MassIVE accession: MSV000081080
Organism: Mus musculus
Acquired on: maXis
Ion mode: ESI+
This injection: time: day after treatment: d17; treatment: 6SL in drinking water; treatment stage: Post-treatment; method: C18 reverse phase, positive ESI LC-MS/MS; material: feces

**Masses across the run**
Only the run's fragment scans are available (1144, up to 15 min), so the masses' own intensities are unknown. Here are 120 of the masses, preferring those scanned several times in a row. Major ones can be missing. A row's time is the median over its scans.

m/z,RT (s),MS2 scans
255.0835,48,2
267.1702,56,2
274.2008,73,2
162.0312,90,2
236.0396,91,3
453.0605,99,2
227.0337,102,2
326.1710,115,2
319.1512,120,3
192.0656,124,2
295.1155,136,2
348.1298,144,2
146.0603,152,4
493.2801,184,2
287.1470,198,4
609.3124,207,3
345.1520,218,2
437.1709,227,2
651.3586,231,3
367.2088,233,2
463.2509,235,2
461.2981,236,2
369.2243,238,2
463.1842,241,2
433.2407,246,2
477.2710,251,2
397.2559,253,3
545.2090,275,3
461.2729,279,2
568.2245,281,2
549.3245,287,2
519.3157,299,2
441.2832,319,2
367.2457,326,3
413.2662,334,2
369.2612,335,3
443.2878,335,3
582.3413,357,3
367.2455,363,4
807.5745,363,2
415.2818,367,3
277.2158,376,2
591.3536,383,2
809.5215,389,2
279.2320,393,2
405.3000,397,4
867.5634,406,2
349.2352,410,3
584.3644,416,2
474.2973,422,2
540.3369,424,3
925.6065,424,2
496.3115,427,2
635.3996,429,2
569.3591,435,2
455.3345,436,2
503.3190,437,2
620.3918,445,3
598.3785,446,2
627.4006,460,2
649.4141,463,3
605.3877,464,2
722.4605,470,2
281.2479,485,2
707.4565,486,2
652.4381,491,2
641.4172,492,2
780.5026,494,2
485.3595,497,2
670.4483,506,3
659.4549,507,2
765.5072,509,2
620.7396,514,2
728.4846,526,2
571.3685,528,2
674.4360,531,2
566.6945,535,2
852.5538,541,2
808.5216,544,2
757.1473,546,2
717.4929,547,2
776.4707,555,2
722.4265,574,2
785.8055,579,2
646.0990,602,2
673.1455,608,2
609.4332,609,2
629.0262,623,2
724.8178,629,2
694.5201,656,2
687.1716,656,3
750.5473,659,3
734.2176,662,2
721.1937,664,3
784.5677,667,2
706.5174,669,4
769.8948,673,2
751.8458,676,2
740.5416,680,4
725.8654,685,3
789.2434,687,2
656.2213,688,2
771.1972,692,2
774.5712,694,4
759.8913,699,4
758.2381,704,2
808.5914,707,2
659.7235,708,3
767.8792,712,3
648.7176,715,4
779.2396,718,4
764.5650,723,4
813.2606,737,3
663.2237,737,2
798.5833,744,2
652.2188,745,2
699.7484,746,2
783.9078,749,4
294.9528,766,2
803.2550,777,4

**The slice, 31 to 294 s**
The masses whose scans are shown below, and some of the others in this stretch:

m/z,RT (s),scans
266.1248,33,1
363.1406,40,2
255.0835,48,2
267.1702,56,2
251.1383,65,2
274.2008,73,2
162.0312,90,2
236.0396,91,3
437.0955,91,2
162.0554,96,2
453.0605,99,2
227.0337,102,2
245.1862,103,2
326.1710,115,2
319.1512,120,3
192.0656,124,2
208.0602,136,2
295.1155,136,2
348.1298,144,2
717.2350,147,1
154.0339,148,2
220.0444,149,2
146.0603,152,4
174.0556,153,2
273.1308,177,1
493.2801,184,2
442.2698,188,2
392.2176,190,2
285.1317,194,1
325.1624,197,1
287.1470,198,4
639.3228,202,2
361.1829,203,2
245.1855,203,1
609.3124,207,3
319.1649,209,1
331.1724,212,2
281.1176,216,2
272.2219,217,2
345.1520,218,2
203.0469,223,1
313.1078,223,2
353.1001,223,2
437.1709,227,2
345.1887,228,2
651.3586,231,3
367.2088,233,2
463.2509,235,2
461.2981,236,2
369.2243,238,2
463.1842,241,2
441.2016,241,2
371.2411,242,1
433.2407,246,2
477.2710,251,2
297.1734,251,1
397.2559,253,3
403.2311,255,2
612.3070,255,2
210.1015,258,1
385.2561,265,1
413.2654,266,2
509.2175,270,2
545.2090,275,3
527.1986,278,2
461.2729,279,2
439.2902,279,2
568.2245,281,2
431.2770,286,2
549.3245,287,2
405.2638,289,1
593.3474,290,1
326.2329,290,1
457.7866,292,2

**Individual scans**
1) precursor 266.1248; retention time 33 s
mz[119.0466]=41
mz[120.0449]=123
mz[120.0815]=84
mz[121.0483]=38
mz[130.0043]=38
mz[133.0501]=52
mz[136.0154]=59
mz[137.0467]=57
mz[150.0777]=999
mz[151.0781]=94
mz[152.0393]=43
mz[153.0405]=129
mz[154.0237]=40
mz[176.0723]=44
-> Ion formula probably C11H16N5O3+. Estimated probability 0.80.
Peaks: m/z 153.0405 C5H5N4O2+ (loss of C6H11NO) | m/z 150.0777 C6H8N5+ (loss of C5H8O3) | m/z 133.0501 C6H5N4+ (loss of C5H11NO3) | m/z 120.0815 C8H10N+ (loss of C3H6N4O3) | m/z 120.0449 C7H6NO+ (loss of C4H10N4O2)

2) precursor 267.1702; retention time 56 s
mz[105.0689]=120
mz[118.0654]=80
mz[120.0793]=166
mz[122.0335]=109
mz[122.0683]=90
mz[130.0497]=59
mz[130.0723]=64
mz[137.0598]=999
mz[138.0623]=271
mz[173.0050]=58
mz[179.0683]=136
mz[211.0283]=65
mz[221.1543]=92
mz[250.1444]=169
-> Ion C14H23N2O3+, likely [M+H]+ of C14H22N2O3; structure open. Estimated probability 0.94. Class: Phenols.
Peaks: m/z 250.1444 C14H20NO3+ (loss of NH3) | m/z 137.0598 C8H9O2+ (loss of C6H14N2O) | m/z 130.0497 C5H8NO3+ (loss of C9H15N) | m/z 118.0654 C8H8N+ (loss of C6H15NO3) | m/z 105.0689 C8H9+ (loss of C6H14N2O3)
Possible structures for C14H22N2O3 [M+H]+ (probability): 0.15 COc1cc(CCC(=O)NCCCCN)ccc1O | 0.85 other

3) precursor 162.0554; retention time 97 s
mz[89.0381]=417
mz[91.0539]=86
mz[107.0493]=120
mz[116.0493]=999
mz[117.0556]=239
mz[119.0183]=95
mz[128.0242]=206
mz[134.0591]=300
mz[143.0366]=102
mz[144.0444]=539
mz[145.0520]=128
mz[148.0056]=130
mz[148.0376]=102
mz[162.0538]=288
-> Composition C9H8NO2+; not identified further. Estimated probability 1.00. Class: Quinolines and derivatives.
Peaks: m/z 162.0538 C9H8NO2+ (precursor) | m/z 145.0520 C9H7NO+• | m/z 144.0444 C9H6NO+ (loss of H2O) | m/z 143.0366 C9H5NO+• | m/z 134.0591 C8H8NO+ (loss of CO) | m/z 116.0493 C8H6N+ (loss of CH2O2) | m/z 107.0493 C7H7O+ (loss of C2HNO) | m/z 91.0539 C7H7+ (loss of C2HNO2) | m/z 89.0381 C7H5+ (loss of C2H3NO2)

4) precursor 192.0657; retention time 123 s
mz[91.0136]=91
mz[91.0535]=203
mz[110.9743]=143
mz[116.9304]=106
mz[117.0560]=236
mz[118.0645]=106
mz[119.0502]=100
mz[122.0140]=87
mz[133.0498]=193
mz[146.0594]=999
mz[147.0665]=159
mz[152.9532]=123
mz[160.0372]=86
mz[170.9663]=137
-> Composition C10H10NO3+; not identified further. Estimated probability 1.00. Class: Indoles and derivatives.
Peaks: m/z 146.0594 C9H8NO+ (loss of CH2O2) | m/z 118.0645 C8H8N+ (loss of C2H2O3) | m/z 91.0535 C7H7+ (loss of C3H3NO3)

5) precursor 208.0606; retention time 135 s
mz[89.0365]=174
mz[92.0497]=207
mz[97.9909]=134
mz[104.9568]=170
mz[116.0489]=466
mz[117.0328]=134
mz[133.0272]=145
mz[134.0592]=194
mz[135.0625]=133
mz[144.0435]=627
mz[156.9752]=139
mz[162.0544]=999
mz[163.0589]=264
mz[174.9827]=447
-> Composition C10H10NO4+; not identified further. Estimated probability 0.99.
Peaks: m/z 162.0544 C9H8NO2+ (loss of CH2O2) | m/z 144.0435 C9H6NO+ (loss of CH2O2 + H2O) | m/z 134.0592 C8H8NO+ (loss of C2H2O3) | m/z 133.0272 C8H5O2+ (loss of C2H5NO2) | m/z 117.0328 C8H5O+ (loss of C2H5NO3) | m/z 116.0489 C8H6N+ (loss of C2H4O4) | m/z 92.0497 C6H6N+ (loss of C4H4O4)

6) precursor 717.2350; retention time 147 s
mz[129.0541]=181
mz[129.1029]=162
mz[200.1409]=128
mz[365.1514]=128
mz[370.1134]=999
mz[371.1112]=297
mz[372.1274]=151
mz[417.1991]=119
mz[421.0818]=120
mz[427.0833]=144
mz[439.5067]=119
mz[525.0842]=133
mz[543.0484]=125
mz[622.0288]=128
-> Low-mass fragments fit 129.1029 C6H13N2O+.

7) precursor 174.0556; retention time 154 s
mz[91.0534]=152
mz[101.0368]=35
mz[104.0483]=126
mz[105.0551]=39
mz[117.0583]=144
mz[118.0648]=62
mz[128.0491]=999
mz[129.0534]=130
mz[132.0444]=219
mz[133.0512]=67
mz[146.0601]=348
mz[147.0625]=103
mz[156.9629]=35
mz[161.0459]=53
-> Composition C10H8NO2+; not identified further. Estimated probability 1.00. Class: Indoles and derivatives.
Peaks: m/z 146.0601 C9H8NO+ (loss of CO) | m/z 132.0444 C8H6NO+ (loss of C2H2O) | m/z 128.0491 C9H6N+ (loss of CH2O2) | m/z 118.0648 C8H8N+ (loss of C2O2) | m/z 104.0483 C7H6N+ (loss of C3H2O2) | m/z 91.0534 C7H7+ (loss of C3HNO2)

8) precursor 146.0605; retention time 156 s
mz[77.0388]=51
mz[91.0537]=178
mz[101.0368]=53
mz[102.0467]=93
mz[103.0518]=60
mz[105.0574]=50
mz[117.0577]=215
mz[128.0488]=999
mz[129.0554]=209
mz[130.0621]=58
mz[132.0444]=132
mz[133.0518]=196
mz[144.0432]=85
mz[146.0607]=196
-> Composition C9H8NO+; not identified further. Estimated probability 1.00. Class: Isoquinolines and derivatives. Possibly formed in the source.
Peaks: m/z 146.0607 C9H8NO+ (precursor) | m/z 133.0518 C8H7NO+• | m/z 132.0444 C8H6NO+ (loss of CH2) | m/z 128.0488 C9H6N+ (loss of H2O) | m/z 117.0577 C8H7N+• | m/z 91.0537 C7H7+ (loss of C2HNO) | m/z 77.0388 C6H5+ (loss of C3H3NO)

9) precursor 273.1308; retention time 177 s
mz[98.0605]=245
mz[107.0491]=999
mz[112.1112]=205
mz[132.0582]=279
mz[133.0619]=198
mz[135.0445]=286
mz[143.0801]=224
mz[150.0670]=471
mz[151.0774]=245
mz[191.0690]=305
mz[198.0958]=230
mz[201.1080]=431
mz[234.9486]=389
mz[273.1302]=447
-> Low-mass fragments fit 112.1112 C7H14N+, 107.0491 C7H7O+, 98.0605 C5H8NO+.

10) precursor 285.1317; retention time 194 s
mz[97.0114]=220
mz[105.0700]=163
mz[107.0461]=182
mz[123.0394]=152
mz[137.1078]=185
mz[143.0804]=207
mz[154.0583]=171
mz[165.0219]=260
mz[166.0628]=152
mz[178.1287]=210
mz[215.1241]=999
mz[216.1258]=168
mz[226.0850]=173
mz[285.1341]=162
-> Low-mass fragments fit 143.0804 C6H11N2O2+, 137.1078 C8H13N2+, 105.0700 C8H9+.

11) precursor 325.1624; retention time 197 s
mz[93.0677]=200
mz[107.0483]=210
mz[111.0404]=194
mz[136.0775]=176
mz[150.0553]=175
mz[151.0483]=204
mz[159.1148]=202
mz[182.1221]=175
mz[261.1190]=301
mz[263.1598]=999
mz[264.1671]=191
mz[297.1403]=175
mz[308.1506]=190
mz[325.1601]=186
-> Ion formula probably C15H26NaO6+. This ion alone may not settle the call. Much of the strong signal is not assigned to this ion.

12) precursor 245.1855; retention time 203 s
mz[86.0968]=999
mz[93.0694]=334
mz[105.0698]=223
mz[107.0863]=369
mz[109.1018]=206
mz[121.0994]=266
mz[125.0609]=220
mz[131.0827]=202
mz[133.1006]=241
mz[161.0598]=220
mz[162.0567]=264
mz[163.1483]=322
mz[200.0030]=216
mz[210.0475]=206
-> Low-mass fragments fit 109.1018 C8H13+, 93.0694 C7H9+, 86.0968 C5H12N+. Possible markers: 86.0968 (leucine or isoleucine immonium).

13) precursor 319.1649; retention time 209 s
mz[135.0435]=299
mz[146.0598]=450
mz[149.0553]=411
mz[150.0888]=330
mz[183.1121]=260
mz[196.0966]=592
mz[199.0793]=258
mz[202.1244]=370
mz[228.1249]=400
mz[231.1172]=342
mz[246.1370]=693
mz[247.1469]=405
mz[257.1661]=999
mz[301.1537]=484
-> Ion formula probably C17H23N2O4+.

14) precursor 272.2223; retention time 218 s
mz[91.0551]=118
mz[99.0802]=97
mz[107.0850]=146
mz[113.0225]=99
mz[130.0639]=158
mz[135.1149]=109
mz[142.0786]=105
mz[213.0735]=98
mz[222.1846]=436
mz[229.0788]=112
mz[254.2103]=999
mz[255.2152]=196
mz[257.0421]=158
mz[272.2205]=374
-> Composition C15H30NO3+; not identified further. Estimated probability 0.99.
Peaks: m/z 272.2205 C15H30NO3+ (precursor) | m/z 254.2103 C15H28NO2+ (loss of H2O) | m/z 222.1846 C14H24NO+ | m/z 113.0225 C5H5O3+ | m/z 107.0850 C8H11+ | m/z 99.0802 C6H11O+ (loss of C9H19NO2) | m/z 91.0551 C7H7+

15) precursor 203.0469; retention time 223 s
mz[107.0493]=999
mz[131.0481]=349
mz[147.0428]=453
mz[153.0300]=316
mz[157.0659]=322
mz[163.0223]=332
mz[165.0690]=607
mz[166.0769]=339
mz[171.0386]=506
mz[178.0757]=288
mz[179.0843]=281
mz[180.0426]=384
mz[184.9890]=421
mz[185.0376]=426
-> Ion formula probably C9H12ClO3+. Much of the strong signal is not assigned to this ion.

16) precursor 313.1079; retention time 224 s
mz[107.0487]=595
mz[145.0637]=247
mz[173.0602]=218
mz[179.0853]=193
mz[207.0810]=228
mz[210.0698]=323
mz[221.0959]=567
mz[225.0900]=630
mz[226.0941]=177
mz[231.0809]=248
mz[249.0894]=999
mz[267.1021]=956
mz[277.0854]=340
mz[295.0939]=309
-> Ion C18H17O5+, likely [M+H]+ of C18H16O5; structure open. Estimated probability 0.89.
Peaks: m/z 277.0854 C18H13O3+ (loss of 2 H2O) | m/z 267.1021 C17H15O3+ (loss of CH2O2) | m/z 249.0894 C17H13O2+ (loss of CH2O2 + H2O) | m/z 231.0809 C17H11O+ | m/z 225.0900 C15H13O2+ (loss of C3H4O3) | m/z 221.0959 C16H13O+ (loss of C2H4O4) | m/z 207.0810 C15H11O+ (loss of C3H6O4) | m/z 179.0853 C14H11+ (loss of C4H6O5) | m/z 173.0602 C11H9O2+ (loss of C7H8O3) | m/z 145.0637 C10H9O+ (loss of C8H8O4) | m/z 107.0487 C7H7O+

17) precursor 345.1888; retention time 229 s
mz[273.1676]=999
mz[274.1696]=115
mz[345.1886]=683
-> Ion C15H30NaO7+, likely [M+Na]+ of C15H30O7; structure open. Estimated probability 0.98.
Possible structures for C15H30O7 [M+Na]+ (probability): 0.22 CC(O)COC(C)COC(C)COC(C)COCCC(=O)O | 0.12 CC(O)COC(C)COC(C)COC(C)COC(C)C(=O)O (in silico) | 0.07 CCCCOCCOCCOCCOCCOCCC(=O)O | 0.59 other

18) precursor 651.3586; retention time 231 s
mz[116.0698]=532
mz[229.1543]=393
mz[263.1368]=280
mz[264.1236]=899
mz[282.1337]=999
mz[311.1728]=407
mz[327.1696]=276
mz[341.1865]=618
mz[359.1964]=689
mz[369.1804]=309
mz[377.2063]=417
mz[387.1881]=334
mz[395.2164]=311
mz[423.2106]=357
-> Ion C32H51N4O10+, likely [M+H]+ of C32H50N4O10; structure open. Estimated probability 0.94. Class: Carboxylic acids and derivatives.
Peaks: m/z 423.2106 C21H31N2O7+ | m/z 395.2164 C20H31N2O6+ | m/z 377.2063 C20H29N2O5+ | m/z 369.1804 C21H25N2O4+ | m/z 359.1964 C20H27N2O4+ | m/z 341.1865 C20H25N2O3+ | m/z 327.1696 C19H23N2O3+ | m/z 311.1728 C16H25NO5+• | m/z 282.1337 C14H20NO5+ | m/z 264.1236 C14H18NO4+ | m/z 229.1543 C11H21N2O3+ | m/z 116.0698 C5H10NO2+

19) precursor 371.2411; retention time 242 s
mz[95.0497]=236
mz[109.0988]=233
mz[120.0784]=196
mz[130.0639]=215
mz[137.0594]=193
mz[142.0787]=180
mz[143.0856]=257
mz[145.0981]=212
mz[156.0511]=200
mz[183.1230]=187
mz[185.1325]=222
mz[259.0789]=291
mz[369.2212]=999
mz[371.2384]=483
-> Low-mass fragments fit 143.0856 C11H11+, 95.0497 C6H7O+.

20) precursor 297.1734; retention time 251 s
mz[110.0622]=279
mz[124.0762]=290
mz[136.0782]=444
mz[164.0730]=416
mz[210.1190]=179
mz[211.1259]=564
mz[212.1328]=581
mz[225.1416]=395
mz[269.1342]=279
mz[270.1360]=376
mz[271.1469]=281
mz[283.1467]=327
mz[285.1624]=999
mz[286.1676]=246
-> Low-mass fragments fit 124.0762 C7H10NO+.

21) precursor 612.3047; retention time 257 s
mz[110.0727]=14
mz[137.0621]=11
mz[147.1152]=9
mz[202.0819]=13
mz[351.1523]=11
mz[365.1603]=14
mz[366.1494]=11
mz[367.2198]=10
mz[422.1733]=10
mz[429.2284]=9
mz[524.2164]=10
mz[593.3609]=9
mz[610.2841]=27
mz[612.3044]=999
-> Ion C34H43N3NaO6+, likely [M+Na]+ of C34H43N3O6; structure open. This ion alone may not settle the call. Estimated probability 0.75.
Peaks: m/z 612.3044 C34H43N3NaO6+ (precursor) | m/z 524.2164 C29H31N3NaO5+ (loss of C5H12O) | m/z 422.1733 C26H25NNaO3+ (loss of C8H18N2O3) | m/z 367.2198 C17H32N2NaO5+ | m/z 366.1494 C25H20NO2+ | m/z 365.1603 C23H22N2NaO+ | m/z 351.1523 C15H24N2NaO6+ | m/z 202.0819 C7H12N3O4+

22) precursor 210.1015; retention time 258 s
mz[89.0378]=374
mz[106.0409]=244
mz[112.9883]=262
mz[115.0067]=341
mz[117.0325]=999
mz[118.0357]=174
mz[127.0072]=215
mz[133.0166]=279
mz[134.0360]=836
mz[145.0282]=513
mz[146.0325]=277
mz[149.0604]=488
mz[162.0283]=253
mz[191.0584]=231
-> Low-mass fragments fit 89.0378 C7H5+.

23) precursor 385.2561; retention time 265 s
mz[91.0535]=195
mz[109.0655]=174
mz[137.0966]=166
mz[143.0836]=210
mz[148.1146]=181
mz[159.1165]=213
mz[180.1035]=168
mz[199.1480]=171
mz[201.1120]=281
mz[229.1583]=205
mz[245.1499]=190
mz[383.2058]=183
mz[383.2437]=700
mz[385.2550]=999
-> Low-mass fragments fit 159.1165 C12H15+, 137.0966 C9H13O+, 109.0655 C7H9O+, 91.0535 C7H7+. Possible markers: 91.0535 (benzyl or tropylium).

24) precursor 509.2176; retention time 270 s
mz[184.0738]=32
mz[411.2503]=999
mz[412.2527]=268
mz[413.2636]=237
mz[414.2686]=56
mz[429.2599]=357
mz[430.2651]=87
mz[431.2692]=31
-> Ion C24H38NaO8S+, likely [M+Na]+ of C24H38O8S; structure open. Estimated probability 0.99. Class: Steroids and steroid derivatives.
Peaks: m/z 429.2599 C24H38NaO5+ (loss of SO3) | m/z 413.2636 C24H38NaO4+ (loss of O4S) | m/z 411.2503 C24H36NaO4+ (loss of H2O4S)
Possible structures for C24H38O8S [M+Na]+ (probability): 0.13 CC(CCC(=O)O)C1CCC2C3C(O)CC4CC(OS(=O)(=O)O)CCC4(C)C3CC(=O)C12C (in silico) | 0.13 CC(CCC(=O)O)C1CCC2C3C(OS(=O)(=O)O)CC4CC(=O)CCC4(C)C3CC(O)C12C | 0.03 CC(CCC(=O)O)C1CCC2C3C(=O)CC4CC(O)CCC4(C)C3CC(OS(=O)(=O)O)C12C (in silico) | 0.71 other

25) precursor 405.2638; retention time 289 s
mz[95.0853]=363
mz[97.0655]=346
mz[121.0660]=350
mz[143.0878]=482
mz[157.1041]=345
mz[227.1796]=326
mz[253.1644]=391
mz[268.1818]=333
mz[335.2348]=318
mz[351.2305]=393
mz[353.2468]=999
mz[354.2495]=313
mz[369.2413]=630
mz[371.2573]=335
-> Composition C24H37O5+; not identified further.

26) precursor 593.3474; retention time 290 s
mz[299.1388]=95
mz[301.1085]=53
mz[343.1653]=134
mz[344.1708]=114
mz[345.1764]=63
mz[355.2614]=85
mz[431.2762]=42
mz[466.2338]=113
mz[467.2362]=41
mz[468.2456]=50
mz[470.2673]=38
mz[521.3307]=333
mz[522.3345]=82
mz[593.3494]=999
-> Unassigned.

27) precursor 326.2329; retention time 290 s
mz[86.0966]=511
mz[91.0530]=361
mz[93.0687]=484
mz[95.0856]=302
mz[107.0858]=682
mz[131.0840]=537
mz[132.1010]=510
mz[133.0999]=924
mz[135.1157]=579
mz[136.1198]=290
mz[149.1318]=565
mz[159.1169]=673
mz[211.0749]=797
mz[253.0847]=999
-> Composition C18H32NO4+; not identified further. A better scan would help confirm this.

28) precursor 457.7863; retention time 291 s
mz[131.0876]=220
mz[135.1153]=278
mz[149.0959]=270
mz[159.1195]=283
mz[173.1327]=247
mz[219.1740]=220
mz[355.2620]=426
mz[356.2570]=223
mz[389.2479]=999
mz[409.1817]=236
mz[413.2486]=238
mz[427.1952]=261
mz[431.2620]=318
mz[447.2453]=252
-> Low-mass fragments fit 173.1327 C13H17+.

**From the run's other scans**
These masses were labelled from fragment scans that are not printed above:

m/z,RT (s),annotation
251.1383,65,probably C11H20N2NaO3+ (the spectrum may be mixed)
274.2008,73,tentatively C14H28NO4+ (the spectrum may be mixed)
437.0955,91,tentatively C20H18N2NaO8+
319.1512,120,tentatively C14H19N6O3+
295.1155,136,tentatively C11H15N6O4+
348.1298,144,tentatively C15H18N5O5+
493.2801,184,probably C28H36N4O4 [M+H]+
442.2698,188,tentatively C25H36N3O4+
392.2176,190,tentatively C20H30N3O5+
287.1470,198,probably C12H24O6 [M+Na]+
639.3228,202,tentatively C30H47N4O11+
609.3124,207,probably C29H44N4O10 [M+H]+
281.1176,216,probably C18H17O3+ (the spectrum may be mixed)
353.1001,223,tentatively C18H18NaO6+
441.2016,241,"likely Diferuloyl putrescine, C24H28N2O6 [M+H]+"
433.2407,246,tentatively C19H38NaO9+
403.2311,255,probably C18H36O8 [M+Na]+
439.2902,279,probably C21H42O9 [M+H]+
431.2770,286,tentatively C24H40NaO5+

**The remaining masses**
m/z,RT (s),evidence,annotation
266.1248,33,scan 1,tentatively C11H16N5O3+
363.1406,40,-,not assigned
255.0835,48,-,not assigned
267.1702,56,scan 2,probably C14H22N2O3 [M+H]+
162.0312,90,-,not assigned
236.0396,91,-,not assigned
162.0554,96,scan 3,C9H8NO2+
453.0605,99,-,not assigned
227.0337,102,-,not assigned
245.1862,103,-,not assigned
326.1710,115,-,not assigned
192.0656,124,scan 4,C10H10NO3+
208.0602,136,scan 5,C10H10NO4+
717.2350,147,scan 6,not assigned
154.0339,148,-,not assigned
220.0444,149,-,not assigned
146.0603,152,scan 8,C9H8NO+
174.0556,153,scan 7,C10H8NO2+
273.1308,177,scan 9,not assigned
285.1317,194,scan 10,not assigned
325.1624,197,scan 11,tentatively C15H26NaO6+ (the spectrum may be mixed)
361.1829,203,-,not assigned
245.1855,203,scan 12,not assigned
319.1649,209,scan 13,tentatively C17H23N2O4+
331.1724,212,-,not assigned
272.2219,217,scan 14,C15H30NO3+
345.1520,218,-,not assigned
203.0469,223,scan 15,tentatively C9H12ClO3+ (the spectrum may be mixed)
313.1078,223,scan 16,probably C18H16O5 [M+H]+
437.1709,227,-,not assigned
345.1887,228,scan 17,probably C15H30O7 [M+Na]+
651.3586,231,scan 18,probably C32H50N4O10 [M+H]+
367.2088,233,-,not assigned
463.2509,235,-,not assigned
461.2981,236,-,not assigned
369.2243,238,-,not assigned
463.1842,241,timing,probably [M+Na]+ of the molecule that gives 441.2016 (likely Diferuloyl putrescine)
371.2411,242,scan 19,not assigned
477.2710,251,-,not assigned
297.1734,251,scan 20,not assigned
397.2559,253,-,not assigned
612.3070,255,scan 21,probably C34H43N3O6 [M+Na]+
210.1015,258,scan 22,not assigned
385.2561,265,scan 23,not assigned
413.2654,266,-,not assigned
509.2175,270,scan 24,probably C24H38O8S [M+Na]+
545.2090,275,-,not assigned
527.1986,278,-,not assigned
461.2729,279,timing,probably [M+Na]+ of the molecule that gives 439.2902 (C21H42O9)
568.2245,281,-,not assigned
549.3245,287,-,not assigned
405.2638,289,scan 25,probably C24H37O5+
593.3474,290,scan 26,not assigned
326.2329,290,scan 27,probably C18H32NO4+
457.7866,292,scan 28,not assigned

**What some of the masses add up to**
- At 241 s, 2 masses probably come from one molecule, likely Diferuloyl putrescine (C24H28N2O6): 441.2016 [M+H]+ and 463.1842 [M+Na]+.
- At 279 s, 2 masses probably come from one molecule, C21H42O9: 439.2902 [M+H]+ and 461.2729 [M+Na]+.